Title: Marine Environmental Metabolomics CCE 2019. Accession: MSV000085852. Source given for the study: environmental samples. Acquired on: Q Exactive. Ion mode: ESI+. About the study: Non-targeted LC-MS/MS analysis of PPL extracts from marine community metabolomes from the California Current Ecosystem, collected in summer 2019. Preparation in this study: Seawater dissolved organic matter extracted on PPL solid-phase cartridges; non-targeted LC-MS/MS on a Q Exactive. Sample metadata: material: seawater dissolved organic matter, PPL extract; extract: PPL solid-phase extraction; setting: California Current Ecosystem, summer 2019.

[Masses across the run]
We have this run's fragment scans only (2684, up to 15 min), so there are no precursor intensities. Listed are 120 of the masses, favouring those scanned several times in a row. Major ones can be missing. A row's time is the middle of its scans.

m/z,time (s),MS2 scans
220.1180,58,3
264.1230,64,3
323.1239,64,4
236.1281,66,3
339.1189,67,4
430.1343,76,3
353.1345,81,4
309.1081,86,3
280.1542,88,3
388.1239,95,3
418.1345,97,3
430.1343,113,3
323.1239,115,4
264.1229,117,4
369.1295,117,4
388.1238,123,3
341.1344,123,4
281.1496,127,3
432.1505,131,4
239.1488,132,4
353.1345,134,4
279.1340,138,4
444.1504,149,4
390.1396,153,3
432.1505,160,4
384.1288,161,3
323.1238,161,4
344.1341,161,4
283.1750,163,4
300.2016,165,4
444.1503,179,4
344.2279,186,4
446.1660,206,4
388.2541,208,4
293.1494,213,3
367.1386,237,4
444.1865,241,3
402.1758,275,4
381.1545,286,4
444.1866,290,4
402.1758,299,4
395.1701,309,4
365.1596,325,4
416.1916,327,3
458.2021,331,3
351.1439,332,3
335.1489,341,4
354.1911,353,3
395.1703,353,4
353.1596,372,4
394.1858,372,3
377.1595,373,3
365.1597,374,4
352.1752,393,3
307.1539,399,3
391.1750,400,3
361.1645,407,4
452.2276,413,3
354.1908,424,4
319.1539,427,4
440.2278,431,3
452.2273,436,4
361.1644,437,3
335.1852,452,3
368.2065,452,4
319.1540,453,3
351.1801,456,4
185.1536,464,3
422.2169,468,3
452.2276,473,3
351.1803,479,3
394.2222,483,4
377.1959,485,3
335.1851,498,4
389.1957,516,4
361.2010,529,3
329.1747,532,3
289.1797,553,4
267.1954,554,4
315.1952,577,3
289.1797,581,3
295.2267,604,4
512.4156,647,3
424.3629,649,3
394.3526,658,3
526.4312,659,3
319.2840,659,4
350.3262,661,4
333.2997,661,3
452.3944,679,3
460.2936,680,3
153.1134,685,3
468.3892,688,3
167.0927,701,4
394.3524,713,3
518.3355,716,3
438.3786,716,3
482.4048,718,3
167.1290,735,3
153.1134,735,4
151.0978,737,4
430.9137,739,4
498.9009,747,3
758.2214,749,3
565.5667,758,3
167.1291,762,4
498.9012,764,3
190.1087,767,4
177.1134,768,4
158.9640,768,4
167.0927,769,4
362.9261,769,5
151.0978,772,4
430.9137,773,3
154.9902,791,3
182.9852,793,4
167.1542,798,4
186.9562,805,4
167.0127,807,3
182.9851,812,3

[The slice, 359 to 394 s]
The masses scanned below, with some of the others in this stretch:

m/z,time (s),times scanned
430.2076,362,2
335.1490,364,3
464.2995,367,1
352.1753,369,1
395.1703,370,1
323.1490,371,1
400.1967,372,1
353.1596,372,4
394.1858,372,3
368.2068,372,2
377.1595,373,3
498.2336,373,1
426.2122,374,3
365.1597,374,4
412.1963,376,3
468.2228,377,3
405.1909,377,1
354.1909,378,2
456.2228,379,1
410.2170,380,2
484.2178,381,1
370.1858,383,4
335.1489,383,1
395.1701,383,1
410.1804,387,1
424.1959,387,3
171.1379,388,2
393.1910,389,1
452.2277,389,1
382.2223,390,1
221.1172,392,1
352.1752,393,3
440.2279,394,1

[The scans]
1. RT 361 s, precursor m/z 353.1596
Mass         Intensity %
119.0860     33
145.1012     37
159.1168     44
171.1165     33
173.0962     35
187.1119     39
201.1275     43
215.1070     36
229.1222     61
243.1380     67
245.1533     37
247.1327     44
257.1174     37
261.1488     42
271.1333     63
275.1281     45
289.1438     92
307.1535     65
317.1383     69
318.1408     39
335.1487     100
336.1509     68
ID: Mass differences fit CH2O2 + H2O to 289.1438. By mass alone: 119.0860 C9H11+.

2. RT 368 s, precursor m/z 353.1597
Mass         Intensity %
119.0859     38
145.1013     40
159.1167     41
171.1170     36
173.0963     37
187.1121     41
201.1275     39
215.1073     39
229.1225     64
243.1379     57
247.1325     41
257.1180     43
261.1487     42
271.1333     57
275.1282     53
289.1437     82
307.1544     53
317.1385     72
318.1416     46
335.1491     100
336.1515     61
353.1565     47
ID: Likely formula C18H24O7 ([M+H]+, ion C18H25O7+).
Peak assignments:
119.0859 C9H11+
159.1167 C12H15+
171.1170 C13H15+
187.1121 C13H15O+
201.1275 C14H17O+
215.1073 C14H15O2+
229.1225 C15H17O2+
243.1379 C16H19O2+
257.1180 C16H17O3+
261.1487 C16H21O3+ loss of C2H4O4
271.1333 C17H19O3+
275.1282 C16H19O4+ loss of C2H6O3
289.1437 C17H21O4+ loss of CH2O2 + H2O
307.1544 C17H23O5+ loss of CH2O2

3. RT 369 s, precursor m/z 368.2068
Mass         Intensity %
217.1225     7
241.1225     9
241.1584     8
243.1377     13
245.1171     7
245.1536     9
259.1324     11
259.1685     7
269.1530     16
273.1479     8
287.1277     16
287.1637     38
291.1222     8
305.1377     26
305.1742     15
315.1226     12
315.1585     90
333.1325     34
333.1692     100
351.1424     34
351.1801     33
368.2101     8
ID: Ion formula C19H30NO6+; adduct and structure open. A better scan would help confirm this.

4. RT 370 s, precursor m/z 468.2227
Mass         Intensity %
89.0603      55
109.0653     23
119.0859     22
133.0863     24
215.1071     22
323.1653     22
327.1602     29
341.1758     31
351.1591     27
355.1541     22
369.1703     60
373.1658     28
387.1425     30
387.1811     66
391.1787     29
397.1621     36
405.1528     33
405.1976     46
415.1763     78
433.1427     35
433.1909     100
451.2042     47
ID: Likely formula C23H30O9 ([M+NH4]+, ion C23H34NO9+).
Peak assignments:
89.0603 C4H9O2+
109.0653 C7H9O+
119.0859 C9H11+
215.1071 C14H15O2+
323.1653 C21H23O3+
327.1602 C20H23O4+
341.1758 C21H25O4+
369.1703 C22H25O5+
373.1658 C21H25O6+
387.1811 C22H27O6+
415.1763 C23H27O7+ loss of 2 H2O + NH3

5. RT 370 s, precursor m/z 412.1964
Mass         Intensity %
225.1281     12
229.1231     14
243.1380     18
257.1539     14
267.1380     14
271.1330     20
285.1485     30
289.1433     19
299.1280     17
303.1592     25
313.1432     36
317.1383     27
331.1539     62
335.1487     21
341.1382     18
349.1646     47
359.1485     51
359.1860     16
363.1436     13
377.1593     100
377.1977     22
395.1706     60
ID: Likely formula C20H26O8 ([M+NH4]+, ion C20H30NO8+).

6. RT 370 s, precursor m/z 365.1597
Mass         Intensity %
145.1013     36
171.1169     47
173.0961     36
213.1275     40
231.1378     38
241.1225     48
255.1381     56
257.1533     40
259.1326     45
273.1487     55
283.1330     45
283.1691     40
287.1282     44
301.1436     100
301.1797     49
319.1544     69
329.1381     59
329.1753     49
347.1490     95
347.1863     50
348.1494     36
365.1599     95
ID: Likely formula C19H24O7 ([M+H]+, ion C19H25O7+).
Peak assignments:
171.1169 C13H15+
213.1275 C15H17O+
231.1378 C15H19O2+
241.1225 C16H17O2+
255.1381 C17H19O2+
273.1487 C17H21O3+ loss of C2H4O4
283.1330 C18H19O3+
287.1282 C17H19O4+ loss of C2H6O3
301.1436 C18H21O4+ loss of CH2O2 + H2O
319.1544 C18H23O5+ loss of CH2O2
365.1599 precursor

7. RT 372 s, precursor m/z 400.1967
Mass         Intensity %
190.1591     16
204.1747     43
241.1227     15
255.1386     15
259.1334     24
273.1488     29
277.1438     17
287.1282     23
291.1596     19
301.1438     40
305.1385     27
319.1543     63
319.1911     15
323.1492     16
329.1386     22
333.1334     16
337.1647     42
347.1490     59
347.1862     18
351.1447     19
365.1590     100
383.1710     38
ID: Ion formula C19H30NO8+; adduct and structure open.
Peak assignments:
190.1591 C13H20N+
204.1747 C14H22N+
241.1227 C16H17O2+
255.1386 C17H19O2+
259.1334 C16H19O3+
273.1488 C17H21O3+
277.1438 C16H21O4+
287.1282 C17H19O4+
291.1596 C17H23O4+
301.1438 C18H21O4+
305.1385 C17H21O5+
319.1543 C18H23O5+
323.1492 C17H23O6+ loss of C2H7NO2
329.1386 C19H21O5+
351.1447 C18H23O7+
383.1710 C19H27O8+ loss of NH3

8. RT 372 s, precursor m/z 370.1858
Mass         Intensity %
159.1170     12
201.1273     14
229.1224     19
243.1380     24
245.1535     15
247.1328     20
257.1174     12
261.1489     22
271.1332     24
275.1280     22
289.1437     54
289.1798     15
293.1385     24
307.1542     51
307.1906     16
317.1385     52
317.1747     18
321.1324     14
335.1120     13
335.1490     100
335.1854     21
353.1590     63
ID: Likely formula C18H24O7 ([M+NH4]+, ion C18H28NO7+).

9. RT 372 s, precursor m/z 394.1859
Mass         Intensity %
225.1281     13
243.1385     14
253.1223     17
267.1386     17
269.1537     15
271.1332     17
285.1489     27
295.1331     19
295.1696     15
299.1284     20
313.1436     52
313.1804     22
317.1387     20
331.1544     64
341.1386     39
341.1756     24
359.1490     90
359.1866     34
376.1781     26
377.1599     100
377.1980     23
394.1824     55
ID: Mass differences fit NH3 to 377.1599, H2O + NH3 to 359.1490.

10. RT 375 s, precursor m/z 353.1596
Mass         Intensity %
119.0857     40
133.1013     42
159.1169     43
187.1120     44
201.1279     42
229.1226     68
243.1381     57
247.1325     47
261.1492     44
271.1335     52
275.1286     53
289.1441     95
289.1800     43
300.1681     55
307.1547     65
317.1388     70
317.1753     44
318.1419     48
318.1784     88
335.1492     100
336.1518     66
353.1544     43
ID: Likely formula C18H24O7 ([M+H]+, ion C18H25O7+).
Peak assignments:
119.0857 C9H11+
159.1169 C12H15+
187.1120 C13H15O+
201.1279 C14H17O+
229.1226 C15H17O2+
243.1381 C16H19O2+
261.1492 C16H21O3+ loss of C2H4O4
271.1335 C17H19O3+
275.1286 C16H19O4+ loss of C2H6O3
289.1441 C17H21O4+ loss of CH2O2 + H2O
307.1547 C17H23O5+ loss of CH2O2
317.1388 C18H21O5+ loss of 2 H2O
335.1492 C18H23O6+ loss of H2O

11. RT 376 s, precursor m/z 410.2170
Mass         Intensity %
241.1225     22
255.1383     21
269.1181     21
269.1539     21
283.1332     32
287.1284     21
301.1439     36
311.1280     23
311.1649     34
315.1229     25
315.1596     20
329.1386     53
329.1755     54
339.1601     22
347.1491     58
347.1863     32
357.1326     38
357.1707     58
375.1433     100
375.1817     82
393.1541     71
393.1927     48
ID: Likely formula C21H28O7 ([M+NH4]+, ion C21H32NO7+).
Peak assignments:
269.1539 C18H21O2+
283.1332 C18H19O3+
301.1439 C18H21O4+
311.1280 C19H19O4+
311.1649 C20H23O3+
315.1596 C19H23O4+
329.1386 C19H21O5+
329.1755 C20H25O4+
339.1601 C21H23O4+
347.1491 C19H23O6+
347.1863 C20H27O5+ loss of CH5NO2
357.1707 C21H25O5+ loss of 2 H2O + NH3
375.1817 C21H27O6+ loss of H2O + NH3
393.1927 C21H29O7+ loss of NH3

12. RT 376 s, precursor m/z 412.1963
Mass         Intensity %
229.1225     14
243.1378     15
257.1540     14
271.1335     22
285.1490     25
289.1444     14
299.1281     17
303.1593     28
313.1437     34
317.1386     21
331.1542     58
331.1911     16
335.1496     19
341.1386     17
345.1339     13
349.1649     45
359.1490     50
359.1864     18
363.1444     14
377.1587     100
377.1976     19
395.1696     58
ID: Likely formula C20H26O8 ([M+NH4]+, ion C20H30NO8+).
Peak assignments:
229.1225 C15H17O2+
257.1540 C17H21O2+
271.1335 C17H19O3+
285.1490 C18H21O3+
289.1444 C17H21O4+
299.1281 C18H19O4+
303.1593 C18H23O4+
313.1437 C19H21O4+
317.1386 C18H21O5+
331.1542 C19H23O5+
335.1496 C18H23O6+ loss of C2H7NO2
341.1386 C20H21O5+
345.1339 C19H21O6+
349.1649 C19H25O6+ loss of CH5NO2
363.1444 C19H23O7+

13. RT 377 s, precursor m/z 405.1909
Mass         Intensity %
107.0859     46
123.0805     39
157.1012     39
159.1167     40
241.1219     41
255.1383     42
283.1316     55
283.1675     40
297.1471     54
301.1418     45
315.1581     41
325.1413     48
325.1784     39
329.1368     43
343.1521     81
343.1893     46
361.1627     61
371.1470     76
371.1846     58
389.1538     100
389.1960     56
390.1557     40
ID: Ion formula C22H29O7+; adduct and structure open. A better scan would help confirm this.

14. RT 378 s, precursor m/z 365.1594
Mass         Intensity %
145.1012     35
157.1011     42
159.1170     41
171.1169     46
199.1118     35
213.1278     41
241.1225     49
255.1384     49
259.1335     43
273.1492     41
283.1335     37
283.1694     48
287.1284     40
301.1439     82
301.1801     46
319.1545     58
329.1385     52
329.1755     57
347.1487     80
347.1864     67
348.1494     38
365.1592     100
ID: Likely formula C19H24O7 ([M+H]+, ion C19H25O7+).
Peak assignments:
159.1170 C12H15+
171.1169 C13H15+
199.1118 C14H15O+
213.1278 C15H17O+
241.1225 C16H17O2+
255.1384 C17H19O2+
259.1335 C16H19O3+
273.1492 C17H21O3+ loss of C2H4O4
283.1335 C18H19O3+
287.1284 C17H19O4+ loss of C2H6O3
301.1439 C18H21O4+ loss of CH2O2 + H2O
319.1545 C18H23O5+ loss of CH2O2
329.1385 C19H21O5+ loss of 2 H2O
365.1592 precursor

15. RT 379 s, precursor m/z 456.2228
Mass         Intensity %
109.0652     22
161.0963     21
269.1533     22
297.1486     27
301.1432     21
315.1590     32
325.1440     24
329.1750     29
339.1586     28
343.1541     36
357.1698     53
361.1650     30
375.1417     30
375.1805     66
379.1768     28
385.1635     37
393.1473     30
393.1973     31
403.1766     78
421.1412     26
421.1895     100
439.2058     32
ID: Likely formula C22H30O9 ([M+NH4]+, ion C22H34NO9+).

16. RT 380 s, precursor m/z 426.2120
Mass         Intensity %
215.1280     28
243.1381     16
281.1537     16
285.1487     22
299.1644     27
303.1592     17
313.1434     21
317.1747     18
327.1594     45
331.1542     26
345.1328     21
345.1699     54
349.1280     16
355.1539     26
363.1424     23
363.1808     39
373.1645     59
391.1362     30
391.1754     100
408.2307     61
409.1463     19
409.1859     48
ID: Likely formula C21H28O8 ([M+NH4]+, ion C21H32NO8+).

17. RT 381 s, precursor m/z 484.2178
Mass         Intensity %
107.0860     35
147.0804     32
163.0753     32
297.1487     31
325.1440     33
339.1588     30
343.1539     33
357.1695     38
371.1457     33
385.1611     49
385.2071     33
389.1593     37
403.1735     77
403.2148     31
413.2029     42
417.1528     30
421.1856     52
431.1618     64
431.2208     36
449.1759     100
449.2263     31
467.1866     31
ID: Ion formula C23H34NO10+; adduct and structure open. A better scan would help confirm this.

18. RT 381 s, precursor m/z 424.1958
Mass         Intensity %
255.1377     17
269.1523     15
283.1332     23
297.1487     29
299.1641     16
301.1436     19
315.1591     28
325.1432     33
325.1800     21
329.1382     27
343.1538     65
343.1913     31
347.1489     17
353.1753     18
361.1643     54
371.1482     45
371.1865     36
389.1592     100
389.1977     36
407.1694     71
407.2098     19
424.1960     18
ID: Likely formula C21H26O8 ([M+NH4]+, ion C21H30NO8+).

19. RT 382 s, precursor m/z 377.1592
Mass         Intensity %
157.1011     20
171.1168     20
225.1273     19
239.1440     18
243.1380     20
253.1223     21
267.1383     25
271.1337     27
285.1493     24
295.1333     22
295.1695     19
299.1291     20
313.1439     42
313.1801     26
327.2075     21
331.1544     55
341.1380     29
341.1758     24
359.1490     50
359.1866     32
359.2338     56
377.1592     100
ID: Ion formula C20H25O7+; adduct and structure open.
Peak assignments:
171.1168 C13H15+
225.1273 C16H17O+
239.1440 C17H19O+
243.1380 C16H19O2+
267.1383 C18H19O2+
271.1337 C17H19O3+
285.1493 C18H21O3+ loss of C2H4O4
295.1333 C19H19O3+
299.1291 C18H19O4+ loss of C2H6O3
313.1439 C19H21O4+ loss of CH2O2 + H2O
331.1544 C19H23O5+ loss of CH2O2
377.1592 precursor

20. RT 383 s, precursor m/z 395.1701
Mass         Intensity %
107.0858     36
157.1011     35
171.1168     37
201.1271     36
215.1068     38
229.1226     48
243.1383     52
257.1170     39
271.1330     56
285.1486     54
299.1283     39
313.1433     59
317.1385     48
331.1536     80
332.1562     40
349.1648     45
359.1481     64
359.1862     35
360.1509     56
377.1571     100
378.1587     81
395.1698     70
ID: Likely formula C20H26O8 ([M+H]+, ion C20H27O8+).
Peak assignments:
107.0858 C8H11+
171.1168 C13H15+
215.1068 C14H15O2+
229.1226 C15H17O2+
243.1383 C16H19O2+
271.1330 C17H19O3+
299.1283 C18H19O4+
349.1648 C19H25O6+ loss of CH2O2
395.1698 precursor

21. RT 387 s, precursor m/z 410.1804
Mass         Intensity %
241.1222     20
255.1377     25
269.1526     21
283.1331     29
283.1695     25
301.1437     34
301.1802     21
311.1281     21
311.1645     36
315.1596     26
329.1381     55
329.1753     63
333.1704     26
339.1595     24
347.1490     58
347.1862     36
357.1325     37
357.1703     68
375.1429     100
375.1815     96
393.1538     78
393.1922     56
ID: Ion formula C20H28NO8+; adduct and structure open. A better scan would help confirm this.

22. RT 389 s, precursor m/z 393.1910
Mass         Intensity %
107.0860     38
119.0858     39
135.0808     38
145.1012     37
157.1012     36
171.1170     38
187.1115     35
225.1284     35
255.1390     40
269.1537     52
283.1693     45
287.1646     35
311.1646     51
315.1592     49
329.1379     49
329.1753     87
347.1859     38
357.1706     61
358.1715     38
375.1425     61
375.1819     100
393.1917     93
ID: Likely formula C21H28O7 ([M+H]+, ion C21H29O7+).
Peak assignments:
107.0860 C8H11+
119.0858 C9H11+
135.0808 C9H11O+
171.1170 C13H15+
187.1115 C13H15O+
225.1284 C16H17O+
255.1390 C17H19O2+
269.1537 C18H21O2+
287.1646 C18H23O3+
311.1646 C20H23O3+
329.1753 C20H25O4+ loss of CH2O2 + H2O
347.1859 C20H27O5+ loss of CH2O2
357.1706 C21H25O5+ loss of 2 H2O
375.1819 C21H27O6+ loss of H2O
393.1917 precursor

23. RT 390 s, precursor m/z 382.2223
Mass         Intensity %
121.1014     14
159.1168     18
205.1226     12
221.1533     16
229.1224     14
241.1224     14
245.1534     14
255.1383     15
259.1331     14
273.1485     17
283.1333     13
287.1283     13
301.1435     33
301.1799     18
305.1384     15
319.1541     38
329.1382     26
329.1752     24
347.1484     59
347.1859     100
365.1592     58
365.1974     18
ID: Likely formula C20H28O6 ([M+NH4]+, ion C20H32NO6+).

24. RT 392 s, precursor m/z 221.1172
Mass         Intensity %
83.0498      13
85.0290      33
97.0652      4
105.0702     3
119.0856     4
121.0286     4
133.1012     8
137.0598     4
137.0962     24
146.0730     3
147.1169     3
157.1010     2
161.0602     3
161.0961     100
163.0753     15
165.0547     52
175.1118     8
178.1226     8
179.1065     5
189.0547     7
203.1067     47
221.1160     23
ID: Likely formula C13H16O3 ([M+H]+, ion C13H17O3+).
Peak assignments:
83.0498 C5H7O+
85.0290 C4H5O2+
119.0856 C9H11+
121.0286 C7H5O2+
137.0598 C8H9O2+ loss of C5H8O
137.0962 C9H13O+ loss of C4H4O2
161.0961 C11H13O+ loss of C2H4O2
163.0753 C10H11O2+ loss of C3H6O
165.0547 C9H9O3+ loss of C4H8
175.1118 C12H15O+ loss of CH2O2
179.1065 C11H15O2+ loss of C2H2O
203.1067 C13H15O2+ loss of H2O
221.1160 precursor

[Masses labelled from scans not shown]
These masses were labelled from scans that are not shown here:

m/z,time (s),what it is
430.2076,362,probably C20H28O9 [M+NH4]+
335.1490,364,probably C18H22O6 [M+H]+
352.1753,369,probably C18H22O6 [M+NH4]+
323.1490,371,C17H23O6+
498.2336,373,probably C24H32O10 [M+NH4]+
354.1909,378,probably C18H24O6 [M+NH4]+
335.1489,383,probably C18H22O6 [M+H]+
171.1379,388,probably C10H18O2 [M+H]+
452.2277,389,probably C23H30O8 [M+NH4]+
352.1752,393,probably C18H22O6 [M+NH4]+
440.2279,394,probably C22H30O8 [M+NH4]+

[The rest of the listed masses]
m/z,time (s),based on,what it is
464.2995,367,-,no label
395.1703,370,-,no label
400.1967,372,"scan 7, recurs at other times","C19H30NO8+ (perhaps background, or a peak's tail)"
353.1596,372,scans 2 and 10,probably C18H24O7 [M+H]+
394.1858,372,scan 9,no label
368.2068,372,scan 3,probably C19H30NO6+
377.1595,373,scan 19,C20H25O7+
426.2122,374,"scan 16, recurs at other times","probably C21H28O8 [M+NH4]+ (perhaps background, or a peak's tail)"
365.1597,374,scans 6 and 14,probably C19H24O7 [M+H]+
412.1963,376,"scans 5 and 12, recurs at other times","probably C20H26O8 [M+NH4]+ (perhaps background, or a peak's tail)"
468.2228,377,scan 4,probably C23H30O9 [M+NH4]+
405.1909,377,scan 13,probably C22H29O7+
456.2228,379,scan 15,probably C22H30O9 [M+NH4]+
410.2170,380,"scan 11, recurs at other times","probably C21H28O7 [M+NH4]+ (perhaps background, or a peak's tail)"
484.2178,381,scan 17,probably C23H34NO10+
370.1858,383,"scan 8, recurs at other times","probably C18H24O7 [M+NH4]+ (perhaps background, or a peak's tail)"
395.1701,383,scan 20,probably C20H26O8 [M+H]+
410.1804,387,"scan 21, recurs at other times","probably C20H28NO8+ (perhaps background, or a peak's tail)"
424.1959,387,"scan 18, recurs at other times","probably C21H26O8 [M+NH4]+ (perhaps background, or a peak's tail)"
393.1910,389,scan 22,probably C21H28O7 [M+H]+
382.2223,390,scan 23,probably C20H28O6 [M+NH4]+
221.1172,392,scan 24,probably C13H16O3 [M+H]+